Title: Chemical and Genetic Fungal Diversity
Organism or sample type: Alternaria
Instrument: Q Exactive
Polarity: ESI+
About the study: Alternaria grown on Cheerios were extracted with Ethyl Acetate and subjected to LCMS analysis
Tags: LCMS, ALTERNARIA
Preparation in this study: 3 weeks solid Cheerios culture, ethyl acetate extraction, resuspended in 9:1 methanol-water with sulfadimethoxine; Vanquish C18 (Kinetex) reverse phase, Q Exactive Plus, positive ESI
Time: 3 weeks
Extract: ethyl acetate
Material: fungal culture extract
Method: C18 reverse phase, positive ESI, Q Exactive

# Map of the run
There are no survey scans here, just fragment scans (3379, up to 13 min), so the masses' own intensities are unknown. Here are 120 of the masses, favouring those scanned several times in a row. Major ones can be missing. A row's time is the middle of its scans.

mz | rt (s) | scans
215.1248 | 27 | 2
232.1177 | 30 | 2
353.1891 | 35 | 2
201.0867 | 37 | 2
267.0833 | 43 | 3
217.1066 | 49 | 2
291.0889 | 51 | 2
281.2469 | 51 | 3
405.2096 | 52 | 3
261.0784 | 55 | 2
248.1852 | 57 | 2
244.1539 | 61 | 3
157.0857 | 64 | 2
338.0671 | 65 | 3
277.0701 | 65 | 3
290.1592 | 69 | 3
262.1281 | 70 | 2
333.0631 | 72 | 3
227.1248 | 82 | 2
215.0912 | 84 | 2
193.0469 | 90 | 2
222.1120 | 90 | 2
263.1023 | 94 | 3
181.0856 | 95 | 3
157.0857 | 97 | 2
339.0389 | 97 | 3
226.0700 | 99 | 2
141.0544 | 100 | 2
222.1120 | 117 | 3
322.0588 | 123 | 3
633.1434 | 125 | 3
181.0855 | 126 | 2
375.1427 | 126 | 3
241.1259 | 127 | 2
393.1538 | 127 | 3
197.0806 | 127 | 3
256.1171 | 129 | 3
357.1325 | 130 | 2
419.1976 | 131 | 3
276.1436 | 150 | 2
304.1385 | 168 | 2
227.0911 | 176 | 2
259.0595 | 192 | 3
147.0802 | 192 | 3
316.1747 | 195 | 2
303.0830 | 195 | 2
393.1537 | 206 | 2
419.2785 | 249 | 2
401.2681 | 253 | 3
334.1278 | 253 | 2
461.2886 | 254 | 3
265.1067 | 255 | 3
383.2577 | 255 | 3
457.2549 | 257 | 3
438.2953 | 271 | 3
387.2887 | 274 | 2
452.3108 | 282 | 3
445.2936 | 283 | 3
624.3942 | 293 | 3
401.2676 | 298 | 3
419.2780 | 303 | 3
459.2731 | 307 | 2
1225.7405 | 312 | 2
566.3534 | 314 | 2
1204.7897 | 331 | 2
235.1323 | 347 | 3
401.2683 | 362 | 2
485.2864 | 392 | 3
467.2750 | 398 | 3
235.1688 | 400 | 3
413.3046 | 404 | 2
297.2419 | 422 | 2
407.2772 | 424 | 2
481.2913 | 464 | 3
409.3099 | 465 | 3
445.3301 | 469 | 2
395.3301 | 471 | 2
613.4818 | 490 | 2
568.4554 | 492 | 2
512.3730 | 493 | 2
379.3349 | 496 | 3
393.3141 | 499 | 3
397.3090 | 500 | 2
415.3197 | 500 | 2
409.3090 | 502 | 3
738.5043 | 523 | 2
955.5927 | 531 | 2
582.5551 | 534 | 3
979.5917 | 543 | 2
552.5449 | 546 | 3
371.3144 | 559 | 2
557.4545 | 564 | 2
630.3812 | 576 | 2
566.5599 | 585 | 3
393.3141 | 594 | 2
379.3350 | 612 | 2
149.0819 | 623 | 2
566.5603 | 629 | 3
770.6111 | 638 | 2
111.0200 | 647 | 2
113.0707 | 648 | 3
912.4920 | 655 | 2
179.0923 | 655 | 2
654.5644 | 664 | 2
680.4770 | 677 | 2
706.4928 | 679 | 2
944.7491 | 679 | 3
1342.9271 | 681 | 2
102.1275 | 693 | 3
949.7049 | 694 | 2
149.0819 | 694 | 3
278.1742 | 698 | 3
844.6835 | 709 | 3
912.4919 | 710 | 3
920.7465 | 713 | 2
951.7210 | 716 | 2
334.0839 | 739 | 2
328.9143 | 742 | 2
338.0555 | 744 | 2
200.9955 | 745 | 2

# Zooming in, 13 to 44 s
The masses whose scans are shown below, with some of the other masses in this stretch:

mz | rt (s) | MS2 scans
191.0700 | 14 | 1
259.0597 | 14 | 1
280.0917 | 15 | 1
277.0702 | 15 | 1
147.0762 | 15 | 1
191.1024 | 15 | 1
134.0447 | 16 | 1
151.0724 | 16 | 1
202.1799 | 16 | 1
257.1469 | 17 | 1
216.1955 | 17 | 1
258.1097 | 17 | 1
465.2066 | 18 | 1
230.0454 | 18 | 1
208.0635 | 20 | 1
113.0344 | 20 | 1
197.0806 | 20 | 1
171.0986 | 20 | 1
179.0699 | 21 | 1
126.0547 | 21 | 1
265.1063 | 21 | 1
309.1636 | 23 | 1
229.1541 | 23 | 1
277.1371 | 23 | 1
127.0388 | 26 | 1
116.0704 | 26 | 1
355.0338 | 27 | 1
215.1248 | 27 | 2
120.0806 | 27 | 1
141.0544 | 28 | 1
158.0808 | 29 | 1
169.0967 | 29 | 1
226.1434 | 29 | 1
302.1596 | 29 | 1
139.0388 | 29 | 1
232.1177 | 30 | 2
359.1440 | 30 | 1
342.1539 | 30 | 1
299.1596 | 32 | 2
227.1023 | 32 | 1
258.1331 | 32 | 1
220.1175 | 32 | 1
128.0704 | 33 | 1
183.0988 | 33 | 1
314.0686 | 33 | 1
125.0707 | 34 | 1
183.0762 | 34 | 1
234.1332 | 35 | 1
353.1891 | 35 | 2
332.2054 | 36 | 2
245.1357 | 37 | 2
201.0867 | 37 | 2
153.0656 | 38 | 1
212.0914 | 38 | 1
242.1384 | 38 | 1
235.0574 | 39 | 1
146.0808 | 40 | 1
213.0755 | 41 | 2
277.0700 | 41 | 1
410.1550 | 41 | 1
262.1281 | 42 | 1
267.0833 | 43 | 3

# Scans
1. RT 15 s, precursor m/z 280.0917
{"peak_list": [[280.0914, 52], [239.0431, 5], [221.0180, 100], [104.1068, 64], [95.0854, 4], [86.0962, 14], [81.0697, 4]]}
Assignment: [M+Na]+ of C8H20NO6P, probably Glycero-3-phosphocholine, C[N+](C)(C)CCOP(=O)([O-])OCC(O)CO. Estimated probability 0.72. Likely class: Glycerophospholipids.
Candidates for C8H20NO6P [M+Na]+, with the chance of each: Glycero-3-phosphocholine, C[N+](C)(C)CCOP(=O)([O-])OCC(O)CO, p=0.72 | beta-glycerylphosphocholine, C[N+](C)(C)CCOP(=O)([O-])OC(CO)CO, p=0.05 | something else, p=0.23
Assigned peaks: 81.0697 C6H9+ | 86.0962 C5H12N+ | 95.0854 C7H11+ | 104.1068 C5H14NO+ choline | 221.0180 C5H11NaO6P+ from *CCOP(=O)([O-])OCC(O)CO | 280.0914 precursor

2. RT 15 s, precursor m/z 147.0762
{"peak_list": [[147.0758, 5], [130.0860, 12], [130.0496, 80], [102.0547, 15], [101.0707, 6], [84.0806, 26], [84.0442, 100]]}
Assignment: Glutamine, C5H10N2O3, [M+H]+, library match (level 2). SMILES NC(=O)CCC(N)C(=O)O.
Assigned peaks: 84.0442 C4H6NO+ | 101.0707 C4H9N2O+ | 102.0547 C4H8NO2+ | 130.0496 C5H8NO3+ | 147.0758 precursor

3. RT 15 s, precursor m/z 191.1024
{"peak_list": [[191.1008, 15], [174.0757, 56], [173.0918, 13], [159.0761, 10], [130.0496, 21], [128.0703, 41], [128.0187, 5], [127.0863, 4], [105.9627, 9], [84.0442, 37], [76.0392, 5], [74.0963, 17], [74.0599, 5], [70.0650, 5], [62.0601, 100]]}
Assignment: Ion C7H15N2O4+, likely [M+H]+ of C7H14N2O4; structure open. Estimated probability 0.99. Likely class: Carboxylic acids and derivatives.
Candidates for C7H14N2O4 [M+H]+, with the chance of each: n5-(2-hydroxyethyl)-l-glutamine, NC(CCC(=O)NCCO)C(=O)O, p=0.23 | 2-amino-5-(2-aminoethoxy)-5-oxopentanoic acid, NCCOC(=O)CCC(N)C(=O)O, p=0.09 | something else, p=0.68
Assigned peaks: 62.0601 C2H8NO+ | 70.0650 C4H8N+ | 74.0599 C3H8NO+ | 74.0963 C4H12N+ | 76.0392 C2H6NO2+ | 84.0442 C4H6NO+ | 127.0863 C6H11N2O+ | 128.0703 C6H10NO2+ | 130.0496 C5H8NO3+ | 159.0761 C6H11N2O3+ | 173.0918 C7H13N2O3+ | 174.0757 C7H12NO4+ | 191.1008 precursor

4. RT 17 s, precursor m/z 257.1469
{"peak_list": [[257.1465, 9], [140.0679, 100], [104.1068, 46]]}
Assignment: Ion formula C10H22N2NaO4+; adduct and structure open. Estimated probability 0.93. Likely class: Carboxylic acids and derivatives.
Assigned peaks: 104.1068 C5H14NO+ | 140.0679 C5H11NNaO2+ | 257.1465 precursor

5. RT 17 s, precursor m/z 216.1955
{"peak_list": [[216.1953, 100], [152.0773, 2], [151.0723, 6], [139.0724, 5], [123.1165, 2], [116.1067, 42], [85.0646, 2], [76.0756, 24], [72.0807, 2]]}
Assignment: Ion C12H26NO2+, likely [M+H]+ of C12H25NO2; structure open. Estimated probability 0.96.
Assigned peaks: 72.0807 C4H10N+ | 76.0756 C3H10NO+ | 85.0646 C5H9O+ | 116.1067 C6H14NO+ | 123.1165 C9H15+ | 216.1953 precursor

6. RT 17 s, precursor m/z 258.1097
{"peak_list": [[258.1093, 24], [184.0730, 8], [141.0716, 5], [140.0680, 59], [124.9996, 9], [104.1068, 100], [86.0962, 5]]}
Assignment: Appears at about the same time as scan 1, and the two masses fit one molecule, C8H20NO6P, as [M+Na]+ there and [M+H]+ here. That would make the ion C8H21NO6P+.
Assigned peaks: 86.0962 C5H12N+ | 104.1068 C5H14NO+ | 124.9996 C2H6O4P+ | 184.0730 C5H15NO4P+ | 258.1093 precursor

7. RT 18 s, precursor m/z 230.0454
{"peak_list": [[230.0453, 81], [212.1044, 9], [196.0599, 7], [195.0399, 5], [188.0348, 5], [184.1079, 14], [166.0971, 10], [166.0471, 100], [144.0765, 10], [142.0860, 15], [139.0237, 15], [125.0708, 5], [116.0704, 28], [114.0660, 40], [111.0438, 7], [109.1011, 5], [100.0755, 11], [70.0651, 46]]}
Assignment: Ion C7H13NNaO4S+, likely [M+Na]+ of C7H13NO4S; structure open. Estimated probability 0.92.
Candidates for C7H13NO4S [M+Na]+, with the chance of each: N-Acetylmethionine sulfoxide, CC(=O)NC(CCS(C)=O)C(=O)O, p=0.29 | something else, p=0.71
Assigned peaks: 70.0651 C4H8N+ | 100.0755 C5H10NO+ | 111.0438 C6H7O2+ | 116.0704 C5H10NO2+ | 142.0860 C7H12NO2+ | 166.0471 C6H9NNaO3+ | 188.0348 C5H11NNaO3S+ | 230.0453 precursor

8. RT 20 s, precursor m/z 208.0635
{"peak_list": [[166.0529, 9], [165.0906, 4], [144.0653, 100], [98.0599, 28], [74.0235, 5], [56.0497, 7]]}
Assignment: Appears at about the same time as scan 7, and together they fit one molecule, C7H13NO4S, as [M+Na]+ there and [M+H]+ here. [M+H]+ of C7H13NO4S; best candidate, uncertain: N-Acetylmethionine sulfoxide, CC(=O)NC(CCS(C)=O)C(=O)O. Estimated probability 0.64. Likely class: Carboxylic acids and derivatives.
Candidates for C7H13NO4S [M+H]+, with the chance of each: N-Acetylmethionine sulfoxide, CC(=O)NC(CCS(C)=O)C(=O)O, p=0.64 | something else, p=0.36
Assigned peaks: 56.0497 C3H6N+ | 74.0235 C2H4NO2+ | 98.0599 C5H8NO+ | 144.0653 C6H10NO3+ | 166.0529 C5H12NO3S+

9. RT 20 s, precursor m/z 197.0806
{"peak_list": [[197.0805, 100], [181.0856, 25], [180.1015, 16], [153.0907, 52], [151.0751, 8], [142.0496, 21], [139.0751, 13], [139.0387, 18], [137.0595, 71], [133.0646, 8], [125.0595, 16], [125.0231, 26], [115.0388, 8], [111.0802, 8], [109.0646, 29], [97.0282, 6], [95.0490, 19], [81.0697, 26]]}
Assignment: Ion C10H13O4+, likely [M+H]+ of C10H12O4; structure open. Estimated probability 0.92.
Assigned peaks: 81.0697 C6H9+ | 95.0490 C6H7O+ | 97.0282 C5H5O2+ | 109.0646 C7H9O+ | 111.0802 C7H11O+ | 115.0388 C5H7O3+ | 125.0231 C6H5O3+ | 125.0595 C7H9O2+ | 133.0646 C9H9O+ | 137.0595 C8H9O2+ | 139.0387 C7H7O3+ | 139.0751 C8H11O2+ | 151.0751 C9H11O2+ | 153.0907 C9H13O2+ | 197.0805 precursor

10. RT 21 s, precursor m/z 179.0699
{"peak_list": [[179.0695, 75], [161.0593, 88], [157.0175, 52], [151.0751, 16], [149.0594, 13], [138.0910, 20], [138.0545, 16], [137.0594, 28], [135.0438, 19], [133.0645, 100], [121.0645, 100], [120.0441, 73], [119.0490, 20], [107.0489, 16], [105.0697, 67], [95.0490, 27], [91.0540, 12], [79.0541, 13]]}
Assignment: Ion C10H11O3+, likely [M+H]+ of C10H10O3; structure open. Estimated probability 0.92.
Assigned peaks: 79.0541 C6H7+ | 91.0540 C7H7+ | 95.0490 C6H7O+ | 105.0697 C8H9+ | 107.0489 C7H7O+ | 119.0490 C8H7O+ | 121.0645 C8H9O+ | 133.0645 C9H9O+ | 135.0438 C8H7O2+ | 137.0594 C8H9O2+ | 149.0594 C9H9O2+ | 151.0751 C9H11O2+ | 161.0593 C10H9O2+ | 179.0695 precursor

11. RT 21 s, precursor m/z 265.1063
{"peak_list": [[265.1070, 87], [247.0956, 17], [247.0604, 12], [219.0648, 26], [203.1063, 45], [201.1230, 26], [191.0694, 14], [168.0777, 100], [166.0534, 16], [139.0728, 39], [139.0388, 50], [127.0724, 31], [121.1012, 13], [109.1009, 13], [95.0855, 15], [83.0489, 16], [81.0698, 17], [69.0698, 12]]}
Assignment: Ion formula C14H17O5+; adduct and structure open. Estimated probability 1.00.
Assigned peaks: 69.0698 C5H9+ | 81.0698 C6H9+ | 83.0489 C5H7O+ | 95.0855 C7H11+ | 109.1009 C8H13+ | 121.1012 C9H13+ | 139.0388 C7H7O3+ | 168.0777 C9H12O3+• | 191.0694 C11H11O3+ | 203.1063 C13H15O2+ | 219.0648 C12H11O4+ | 247.0956 C14H15O4+ | 265.1070 precursor

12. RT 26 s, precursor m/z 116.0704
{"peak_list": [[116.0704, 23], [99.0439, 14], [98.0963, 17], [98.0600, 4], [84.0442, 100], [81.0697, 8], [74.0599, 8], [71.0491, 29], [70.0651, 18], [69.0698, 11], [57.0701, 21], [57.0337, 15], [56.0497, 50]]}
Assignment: Ion formula C5H10NO2+; adduct and structure open. Estimated probability 1.00.
Assigned peaks: 56.0497 C3H6N+ | 57.0337 C3H5O+ | 57.0701 C4H9+ | 70.0651 C4H8N+ | 71.0491 C4H7O+ | 74.0599 C3H8NO+ | 84.0442 C4H6NO+ | 98.0600 C5H8NO+ | 99.0439 C5H7O2+ | 116.0704 precursor

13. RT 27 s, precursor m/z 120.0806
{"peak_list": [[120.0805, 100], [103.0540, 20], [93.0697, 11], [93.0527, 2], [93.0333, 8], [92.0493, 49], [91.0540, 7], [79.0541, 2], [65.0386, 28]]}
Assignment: Ion formula C8H10N+; adduct and structure open. Estimated probability 1.00.
Assigned peaks: 65.0386 C5H5+ | 79.0541 C6H7+ | 91.0540 C7H7+ | 92.0493 C6H6N+ | 93.0697 C7H9+ | 103.0540 C8H7+ | 120.0805 precursor

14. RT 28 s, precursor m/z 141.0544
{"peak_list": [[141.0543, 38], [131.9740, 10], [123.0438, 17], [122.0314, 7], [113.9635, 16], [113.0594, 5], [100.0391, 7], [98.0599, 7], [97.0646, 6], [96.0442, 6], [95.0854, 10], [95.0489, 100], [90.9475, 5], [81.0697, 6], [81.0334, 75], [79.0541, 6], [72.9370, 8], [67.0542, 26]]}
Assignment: Ion formula C7H9O3+; adduct and structure open. Estimated probability 0.99.
Assigned peaks: 67.0542 C5H7+ | 79.0541 C6H7+ | 81.0334 C5H5O+ | 95.0489 C6H7O+ | 97.0646 C6H9O+ | 113.0594 C6H9O2+ | 123.0438 C7H7O2+ | 141.0543 precursor

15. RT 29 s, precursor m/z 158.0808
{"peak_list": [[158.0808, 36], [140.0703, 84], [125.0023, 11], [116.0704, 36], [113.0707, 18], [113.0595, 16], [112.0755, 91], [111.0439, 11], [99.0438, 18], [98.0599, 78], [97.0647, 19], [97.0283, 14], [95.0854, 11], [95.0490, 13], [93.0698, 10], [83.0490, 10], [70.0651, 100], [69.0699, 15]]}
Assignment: Ion C7H12NO3+, likely [M+H]+ of C7H11NO3; structure open. Estimated probability 0.75.
Candidates for C7H11NO3 [M+H]+, with the chance of each: N-acetylproline, CC(=O)N1CCCC1C(=O)O, p=0.06 | 2-acetamidopent-2-enoic acid, CCC=C(NC(C)=O)C(=O)O, p=0.04 | something else, p=0.90
Assigned peaks: 69.0699 C5H9+ | 70.0651 C4H8N+ | 83.0490 C5H7O+ | 95.0490 C6H7O+ | 97.0283 C5H5O2+ | 97.0647 C6H9O+ | 98.0599 C5H8NO+ | 99.0438 C5H7O2+ | 111.0439 C6H7O2+ | 112.0755 C6H10NO+ | 113.0595 C6H9O2+ | 116.0704 C5H10NO2+ | 140.0703 C7H10NO2+ | 158.0808 precursor

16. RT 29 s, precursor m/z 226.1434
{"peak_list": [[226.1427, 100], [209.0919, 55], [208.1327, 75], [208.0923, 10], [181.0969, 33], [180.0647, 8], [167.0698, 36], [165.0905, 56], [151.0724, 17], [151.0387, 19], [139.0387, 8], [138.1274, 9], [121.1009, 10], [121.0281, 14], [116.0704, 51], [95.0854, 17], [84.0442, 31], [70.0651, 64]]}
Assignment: Ion C12H20NO3+, likely [M+H]+ of C12H19NO3; structure open. Estimated probability 0.80.
Assigned peaks: 70.0651 C4H8N+ | 84.0442 C4H6NO+ | 95.0854 C7H11+ | 116.0704 C5H10NO2+ | 121.0281 C7H5O2+ | 121.1009 C9H13+ | 138.1274 C9H16N+ | 139.0387 C7H7O3+ | 165.0905 C10H13O2+ | 167.0698 C9H11O3+ | 208.1327 C12H18NO2+ | 226.1427 precursor

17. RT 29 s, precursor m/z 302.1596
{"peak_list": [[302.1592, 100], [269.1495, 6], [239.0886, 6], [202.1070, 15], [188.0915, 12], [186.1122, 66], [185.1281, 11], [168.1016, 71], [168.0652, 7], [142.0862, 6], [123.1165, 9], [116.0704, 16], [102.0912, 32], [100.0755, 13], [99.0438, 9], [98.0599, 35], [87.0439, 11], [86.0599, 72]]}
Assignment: Tentative formulas, best first: C14H24NO6+ 0.34. Fragments with one fitting formula: 168.0652 C8H10NO3+, 142.0862 C7H12NO2+, 123.1165 C9H15+, 116.0704 C5H10NO2+, 102.0912 C5H12NO+, 100.0755 C5H10NO+, 99.0438 C5H7O2+, 98.0599 C5H8NO+, 87.0439 C4H7O2+, 86.0599 C4H8NO+.

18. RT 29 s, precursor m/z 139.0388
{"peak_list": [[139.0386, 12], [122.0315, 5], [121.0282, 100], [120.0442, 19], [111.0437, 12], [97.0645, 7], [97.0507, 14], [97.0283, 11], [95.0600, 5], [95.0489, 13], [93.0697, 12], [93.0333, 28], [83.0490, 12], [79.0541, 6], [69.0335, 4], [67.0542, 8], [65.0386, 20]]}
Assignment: Ion formula C7H7O3+; adduct and structure open. Estimated probability 1.00.
Assigned peaks: 65.0386 C5H5+ | 67.0542 C5H7+ | 69.0335 C4H5O+ | 83.0490 C5H7O+ | 93.0333 C6H5O+ | 95.0489 C6H7O+ | 97.0283 C5H5O2+ | 111.0437 C6H7O2+ | 121.0282 C7H5O2+ | 139.0386 precursor

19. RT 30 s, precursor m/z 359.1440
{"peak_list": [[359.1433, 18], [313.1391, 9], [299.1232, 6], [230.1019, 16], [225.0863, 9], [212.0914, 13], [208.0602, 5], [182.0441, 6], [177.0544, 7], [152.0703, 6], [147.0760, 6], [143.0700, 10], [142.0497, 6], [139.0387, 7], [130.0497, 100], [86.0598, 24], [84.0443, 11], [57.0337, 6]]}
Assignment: Tentative composition C15H23N2O8+. Estimated probability 0.78. Likely class: Carboxylic acids and derivatives.
Assigned peaks: 57.0337 C3H5O+ | 84.0443 C4H6NO+ | 86.0598 C4H8NO+ | 130.0497 C5H8NO3+ | 139.0387 C7H7O3+ | 142.0497 C6H8NO3+ | 143.0700 C7H11O3+ | 147.0760 C5H11N2O3+ | 152.0703 C8H10NO2+ | 177.0544 C10H9O3+ | 182.0441 C8H8NO4+ | 208.0602 C10H10NO4+ | 212.0914 C10H14NO4+ | 225.0863 C10H13N2O4+ | 230.1019 C10H16NO5+ | 299.1232 C13H19N2O6+ | 313.1391 C14H21N2O6+ | 359.1433 precursor

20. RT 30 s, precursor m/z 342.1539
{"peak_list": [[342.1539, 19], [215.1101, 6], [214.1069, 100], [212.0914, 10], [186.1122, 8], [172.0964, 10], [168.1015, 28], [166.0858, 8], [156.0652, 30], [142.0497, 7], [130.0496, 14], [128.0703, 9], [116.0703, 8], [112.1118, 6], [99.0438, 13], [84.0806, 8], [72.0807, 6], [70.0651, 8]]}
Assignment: Ion formula C16H24NO7+; adduct and structure open. Estimated probability 0.92.
Assigned peaks: 70.0651 C4H8N+ | 72.0807 C4H10N+ | 84.0806 C5H10N+ | 99.0438 C5H7O2+ | 112.1118 C7H14N+ | 116.0703 C5H10NO2+ | 128.0703 C6H10NO2+ | 130.0496 C5H8NO3+ | 142.0497 C6H8NO3+ | 156.0652 C7H10NO3+ | 166.0858 C9H12NO2+ | 168.1015 C9H14NO2+ | 172.0964 C8H14NO3+ | 186.1122 C9H16NO3+ | 212.0914 C10H14NO4+ | 214.1069 C10H16NO4+ | 342.1539 precursor

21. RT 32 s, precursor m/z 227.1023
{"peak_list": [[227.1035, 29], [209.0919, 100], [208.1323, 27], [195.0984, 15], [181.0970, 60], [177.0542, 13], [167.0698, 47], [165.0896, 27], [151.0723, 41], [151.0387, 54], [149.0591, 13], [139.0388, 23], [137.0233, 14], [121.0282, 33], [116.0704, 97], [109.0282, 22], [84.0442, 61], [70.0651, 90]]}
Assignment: Ion C10H15N2O4+, likely [M+H]+ of C10H14N2O4; structure open. Estimated probability 0.86. Likely class: Carboxylic acids and derivatives.
Candidates for C10H14N2O4 [M+H]+, with the chance of each: PyroGlu-Pro, O=C1CCC(C(=O)N2CCCC2C(=O)O)N1, p=0.10 | Cyclo(Pro-Glu), O=C(O)CCC1NC(=O)C2CCCN2C1=O, p=0.04 | something else, p=0.86
Assigned peaks: 70.0651 C4H8N+ | 84.0442 C4H6NO+ | 109.0282 C6H5O2+ | 116.0704 C5H10NO2+ | 121.0282 C7H5O2+ | 137.0233 C7H5O3+ | 139.0388 C7H7O3+ | 149.0591 C9H9O2+ | 151.0387 C8H7O3+ | 167.0698 C9H11O3+ | 181.0970 C9H13N2O2+ | 209.0919 C10H13N2O3+ | 227.1035 precursor

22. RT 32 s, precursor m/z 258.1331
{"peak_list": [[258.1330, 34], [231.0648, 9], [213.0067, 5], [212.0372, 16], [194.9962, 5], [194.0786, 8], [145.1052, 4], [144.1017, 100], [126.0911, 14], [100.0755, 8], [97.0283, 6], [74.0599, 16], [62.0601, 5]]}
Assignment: Ion formula C12H20NO5+; adduct and structure open. Estimated probability 0.99.
Assigned peaks: 62.0601 C2H8NO+ | 74.0599 C3H8NO+ | 97.0283 C5H5O2+ | 100.0755 C5H10NO+ | 126.0911 C7H12NO+ | 144.1017 C7H14NO2+ | 258.1330 precursor

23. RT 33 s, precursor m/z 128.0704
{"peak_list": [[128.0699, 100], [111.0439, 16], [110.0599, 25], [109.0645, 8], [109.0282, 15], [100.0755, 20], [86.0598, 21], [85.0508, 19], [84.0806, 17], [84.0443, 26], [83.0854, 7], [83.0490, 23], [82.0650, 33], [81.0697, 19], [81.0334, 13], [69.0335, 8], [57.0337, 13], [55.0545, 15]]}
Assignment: Ion formula C6H10NO2+; adduct and structure open. Estimated probability 1.00.
Assigned peaks: 55.0545 C4H7+ | 57.0337 C3H5O+ | 69.0335 C4H5O+ | 81.0334 C5H5O+ | 82.0650 C5H8N+ | 83.0490 C5H7O+ | 84.0443 C4H6NO+ | 84.0806 C5H10N+ | 86.0598 C4H8NO+ | 100.0755 C5H10NO+ | 110.0599 C6H8NO+ | 111.0439 C6H7O2+ | 128.0699 precursor

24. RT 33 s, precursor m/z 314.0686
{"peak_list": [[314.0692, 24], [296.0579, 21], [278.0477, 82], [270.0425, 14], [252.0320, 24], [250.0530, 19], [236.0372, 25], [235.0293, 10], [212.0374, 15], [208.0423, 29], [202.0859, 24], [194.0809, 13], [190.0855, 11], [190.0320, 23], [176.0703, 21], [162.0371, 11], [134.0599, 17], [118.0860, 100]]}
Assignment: Ion C13H16NO6S+, likely [M+H]+ of C13H15NO6S; structure open. Estimated probability 0.83.
Assigned peaks: 118.0860 C5H12NO2+ | 134.0599 C8H8NO+ | 162.0371 C9H8NS+ | 176.0703 C10H10NO2+ | 190.0320 C10H8NOS+ | 190.0855 C11H12NO2+ | 194.0809 C10H12NO3+ | 202.0859 C12H12NO2+ | 208.0423 C10H10NO2S+ | 212.0374 C9H10NO3S+ | 235.0293 C11H9NO3S+• | 236.0372 C11H10NO3S+ | 250.0530 C12H12NO3S+ | 252.0320 C11H10NO4S+ | 270.0425 C11H12NO5S+ | 278.0477 C13H12NO4S+ | 296.0579 C13H14NO5S+ | 314.0692 precursor

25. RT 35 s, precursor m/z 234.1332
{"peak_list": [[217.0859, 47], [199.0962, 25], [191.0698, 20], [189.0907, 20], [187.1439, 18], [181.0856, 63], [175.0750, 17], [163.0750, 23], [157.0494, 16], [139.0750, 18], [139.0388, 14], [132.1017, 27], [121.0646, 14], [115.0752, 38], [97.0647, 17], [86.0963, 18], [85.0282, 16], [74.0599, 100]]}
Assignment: Ion formula C10H20NO5+; adduct and structure open. Estimated probability 1.00.
Assigned peaks: 85.0282 C4H5O2+ | 97.0647 C6H9O+ | 115.0752 C6H11O2+ | 121.0646 C8H9O+ | 139.0388 C7H7O3+ | 139.0750 C8H11O2+ | 157.0494 C7H9O4+ | 163.0750 C10H11O2+ | 181.0856 C10H13O3+ | 199.0962 C10H15O4+

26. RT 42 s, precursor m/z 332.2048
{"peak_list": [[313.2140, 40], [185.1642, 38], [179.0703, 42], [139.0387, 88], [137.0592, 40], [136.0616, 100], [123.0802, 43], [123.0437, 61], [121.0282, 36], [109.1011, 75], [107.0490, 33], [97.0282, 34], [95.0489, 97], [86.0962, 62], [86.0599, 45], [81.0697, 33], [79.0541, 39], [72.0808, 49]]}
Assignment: Tentative composition C16H30NO6+. A better scan would help confirm this. Estimated probability 0.70.
Assigned peaks: 79.0541 C6H7+ | 81.0697 C6H9+ | 95.0489 C6H7O+ | 97.0282 C5H5O2+ | 107.0490 C7H7O+ | 109.1011 C8H13+ | 121.0282 C7H5O2+ | 123.0437 C7H7O2+ | 123.0802 C8H11O+ | 137.0592 C8H9O2+ | 139.0387 C7H7O3+ | 179.0703 C10H11O3+

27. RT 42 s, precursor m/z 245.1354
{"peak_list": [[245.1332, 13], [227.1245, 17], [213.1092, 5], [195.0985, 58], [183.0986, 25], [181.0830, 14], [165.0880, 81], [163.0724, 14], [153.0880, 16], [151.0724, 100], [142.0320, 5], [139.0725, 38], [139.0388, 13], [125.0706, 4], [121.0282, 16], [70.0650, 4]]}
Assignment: Tentative composition C8H17N6O3+. Estimated probability 0.70.
Assigned peaks: 70.0650 C4H8N+ | 125.0706 C6H9N2O+ | 163.0724 C6H7N6+ | 165.0880 C6H9N6+ | 181.0830 C6H9N6O+ | 183.0986 C6H11N6O+ | 195.0985 C7H11N6O+ | 213.1092 C7H13N6O2+ | 227.1245 C8H15N6O2+ | 245.1332 precursor

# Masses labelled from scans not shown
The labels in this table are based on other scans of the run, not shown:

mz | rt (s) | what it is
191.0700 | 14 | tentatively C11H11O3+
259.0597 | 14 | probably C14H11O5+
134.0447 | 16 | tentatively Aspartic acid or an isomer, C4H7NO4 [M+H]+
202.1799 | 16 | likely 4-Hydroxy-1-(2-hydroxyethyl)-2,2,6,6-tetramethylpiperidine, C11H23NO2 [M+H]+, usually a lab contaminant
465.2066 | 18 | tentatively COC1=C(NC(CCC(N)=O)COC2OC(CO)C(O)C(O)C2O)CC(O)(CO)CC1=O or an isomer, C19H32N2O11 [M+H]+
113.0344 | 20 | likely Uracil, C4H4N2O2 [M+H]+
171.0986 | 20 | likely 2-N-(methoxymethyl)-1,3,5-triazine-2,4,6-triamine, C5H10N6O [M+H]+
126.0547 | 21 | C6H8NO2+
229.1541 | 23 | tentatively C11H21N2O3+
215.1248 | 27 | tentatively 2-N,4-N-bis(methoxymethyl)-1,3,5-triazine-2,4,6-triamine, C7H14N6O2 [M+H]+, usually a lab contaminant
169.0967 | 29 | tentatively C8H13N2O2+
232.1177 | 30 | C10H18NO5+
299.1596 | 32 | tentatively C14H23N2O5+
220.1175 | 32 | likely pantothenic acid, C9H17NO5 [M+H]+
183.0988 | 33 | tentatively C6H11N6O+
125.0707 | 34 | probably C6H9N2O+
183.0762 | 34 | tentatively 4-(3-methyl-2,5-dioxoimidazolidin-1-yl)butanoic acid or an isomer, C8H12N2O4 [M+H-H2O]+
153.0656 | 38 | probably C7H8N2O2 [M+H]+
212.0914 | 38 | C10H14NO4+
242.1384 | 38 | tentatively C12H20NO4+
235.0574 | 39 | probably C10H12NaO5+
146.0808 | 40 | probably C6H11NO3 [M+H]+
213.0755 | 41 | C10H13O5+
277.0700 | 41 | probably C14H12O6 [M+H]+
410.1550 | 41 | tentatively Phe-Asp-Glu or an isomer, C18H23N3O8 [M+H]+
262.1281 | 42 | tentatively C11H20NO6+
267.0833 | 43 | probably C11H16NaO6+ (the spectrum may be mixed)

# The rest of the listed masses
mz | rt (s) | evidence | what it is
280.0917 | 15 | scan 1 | likely Glycero-3-phosphocholine, C8H20NO6P [M+Na]+
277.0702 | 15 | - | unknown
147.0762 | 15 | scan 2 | putatively Glutamine, C5H10N2O3 [M+H]+
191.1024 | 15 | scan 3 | probably C7H14N2O4 [M+H]+
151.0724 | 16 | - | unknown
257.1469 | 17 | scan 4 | C10H22N2NaO4+
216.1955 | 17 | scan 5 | probably C12H25NO2 [M+H]+
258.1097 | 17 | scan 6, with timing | probably [M+H]+ of the molecule that gives 280.0917 (likely Glycero-3-phosphocholine)
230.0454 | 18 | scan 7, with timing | probably [M+Na]+ of the molecule that gives 208.0635 (tentatively N-Acetylmethionine sulfoxide)
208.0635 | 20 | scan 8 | tentatively N-Acetylmethionine sulfoxide, C7H13NO4S [M+H]+
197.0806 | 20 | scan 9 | probably C10H12O4 [M+H]+
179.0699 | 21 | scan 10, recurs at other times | probably C10H10O3 [M+H]+ (perhaps background, or a peak's tail)
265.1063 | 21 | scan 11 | C14H17O5+
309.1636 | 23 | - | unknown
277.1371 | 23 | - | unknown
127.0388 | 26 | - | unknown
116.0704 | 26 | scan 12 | C5H10NO2+
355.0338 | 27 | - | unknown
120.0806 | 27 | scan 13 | C8H10N+
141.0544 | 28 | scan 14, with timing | probably [M+H-NH3]+ of the molecule that gives 158.0808 (C7H11NO3)
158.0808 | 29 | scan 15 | probably C7H11NO3 [M+H]+
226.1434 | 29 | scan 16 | probably C12H19NO3 [M+H]+
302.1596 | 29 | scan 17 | unknown
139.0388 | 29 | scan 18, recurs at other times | C7H7O3+ (perhaps background, or a peak's tail)
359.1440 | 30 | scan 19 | tentatively C15H23N2O8+
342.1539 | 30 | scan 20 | C16H24NO7+
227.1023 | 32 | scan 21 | probably C10H14N2O4 [M+H]+
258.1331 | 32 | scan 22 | C12H20NO5+
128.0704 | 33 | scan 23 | C6H10NO2+
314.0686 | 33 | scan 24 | probably C13H15NO6S [M+H]+
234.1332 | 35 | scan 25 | C10H20NO5+
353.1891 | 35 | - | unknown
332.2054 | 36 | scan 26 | tentatively C16H30NO6+
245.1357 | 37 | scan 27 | tentatively C8H17N6O3+
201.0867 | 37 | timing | probably [M+H]+ of the molecule that gives 183.0762 (C8H12N2O4)

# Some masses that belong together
- At 15 s, 2 masses probably come from one molecule, likely Glycero-3-phosphocholine (C8H20NO6P): 280.0917 [M+Na]+ and 258.1097 [M+H]+.
- At 20 s, 2 masses probably come from one molecule, tentatively N-Acetylmethionine sulfoxide (C7H13NO4S): 208.0635 [M+H]+ and 230.0454 [M+Na]+.
- At 29 s, 2 masses probably come from one molecule, C7H11NO3: 158.0808 [M+H]+ and 141.0544 [M+H-NH3]+.
- At 34 s, 2 masses probably come from one molecule, tentatively 4-(3-methyl-2,5-dioxoimidazolidin-1-yl)butanoic acid or an isomer (C8H12N2O4): 183.0762 [M+H-H2O]+ and 201.0867 [M+H]+.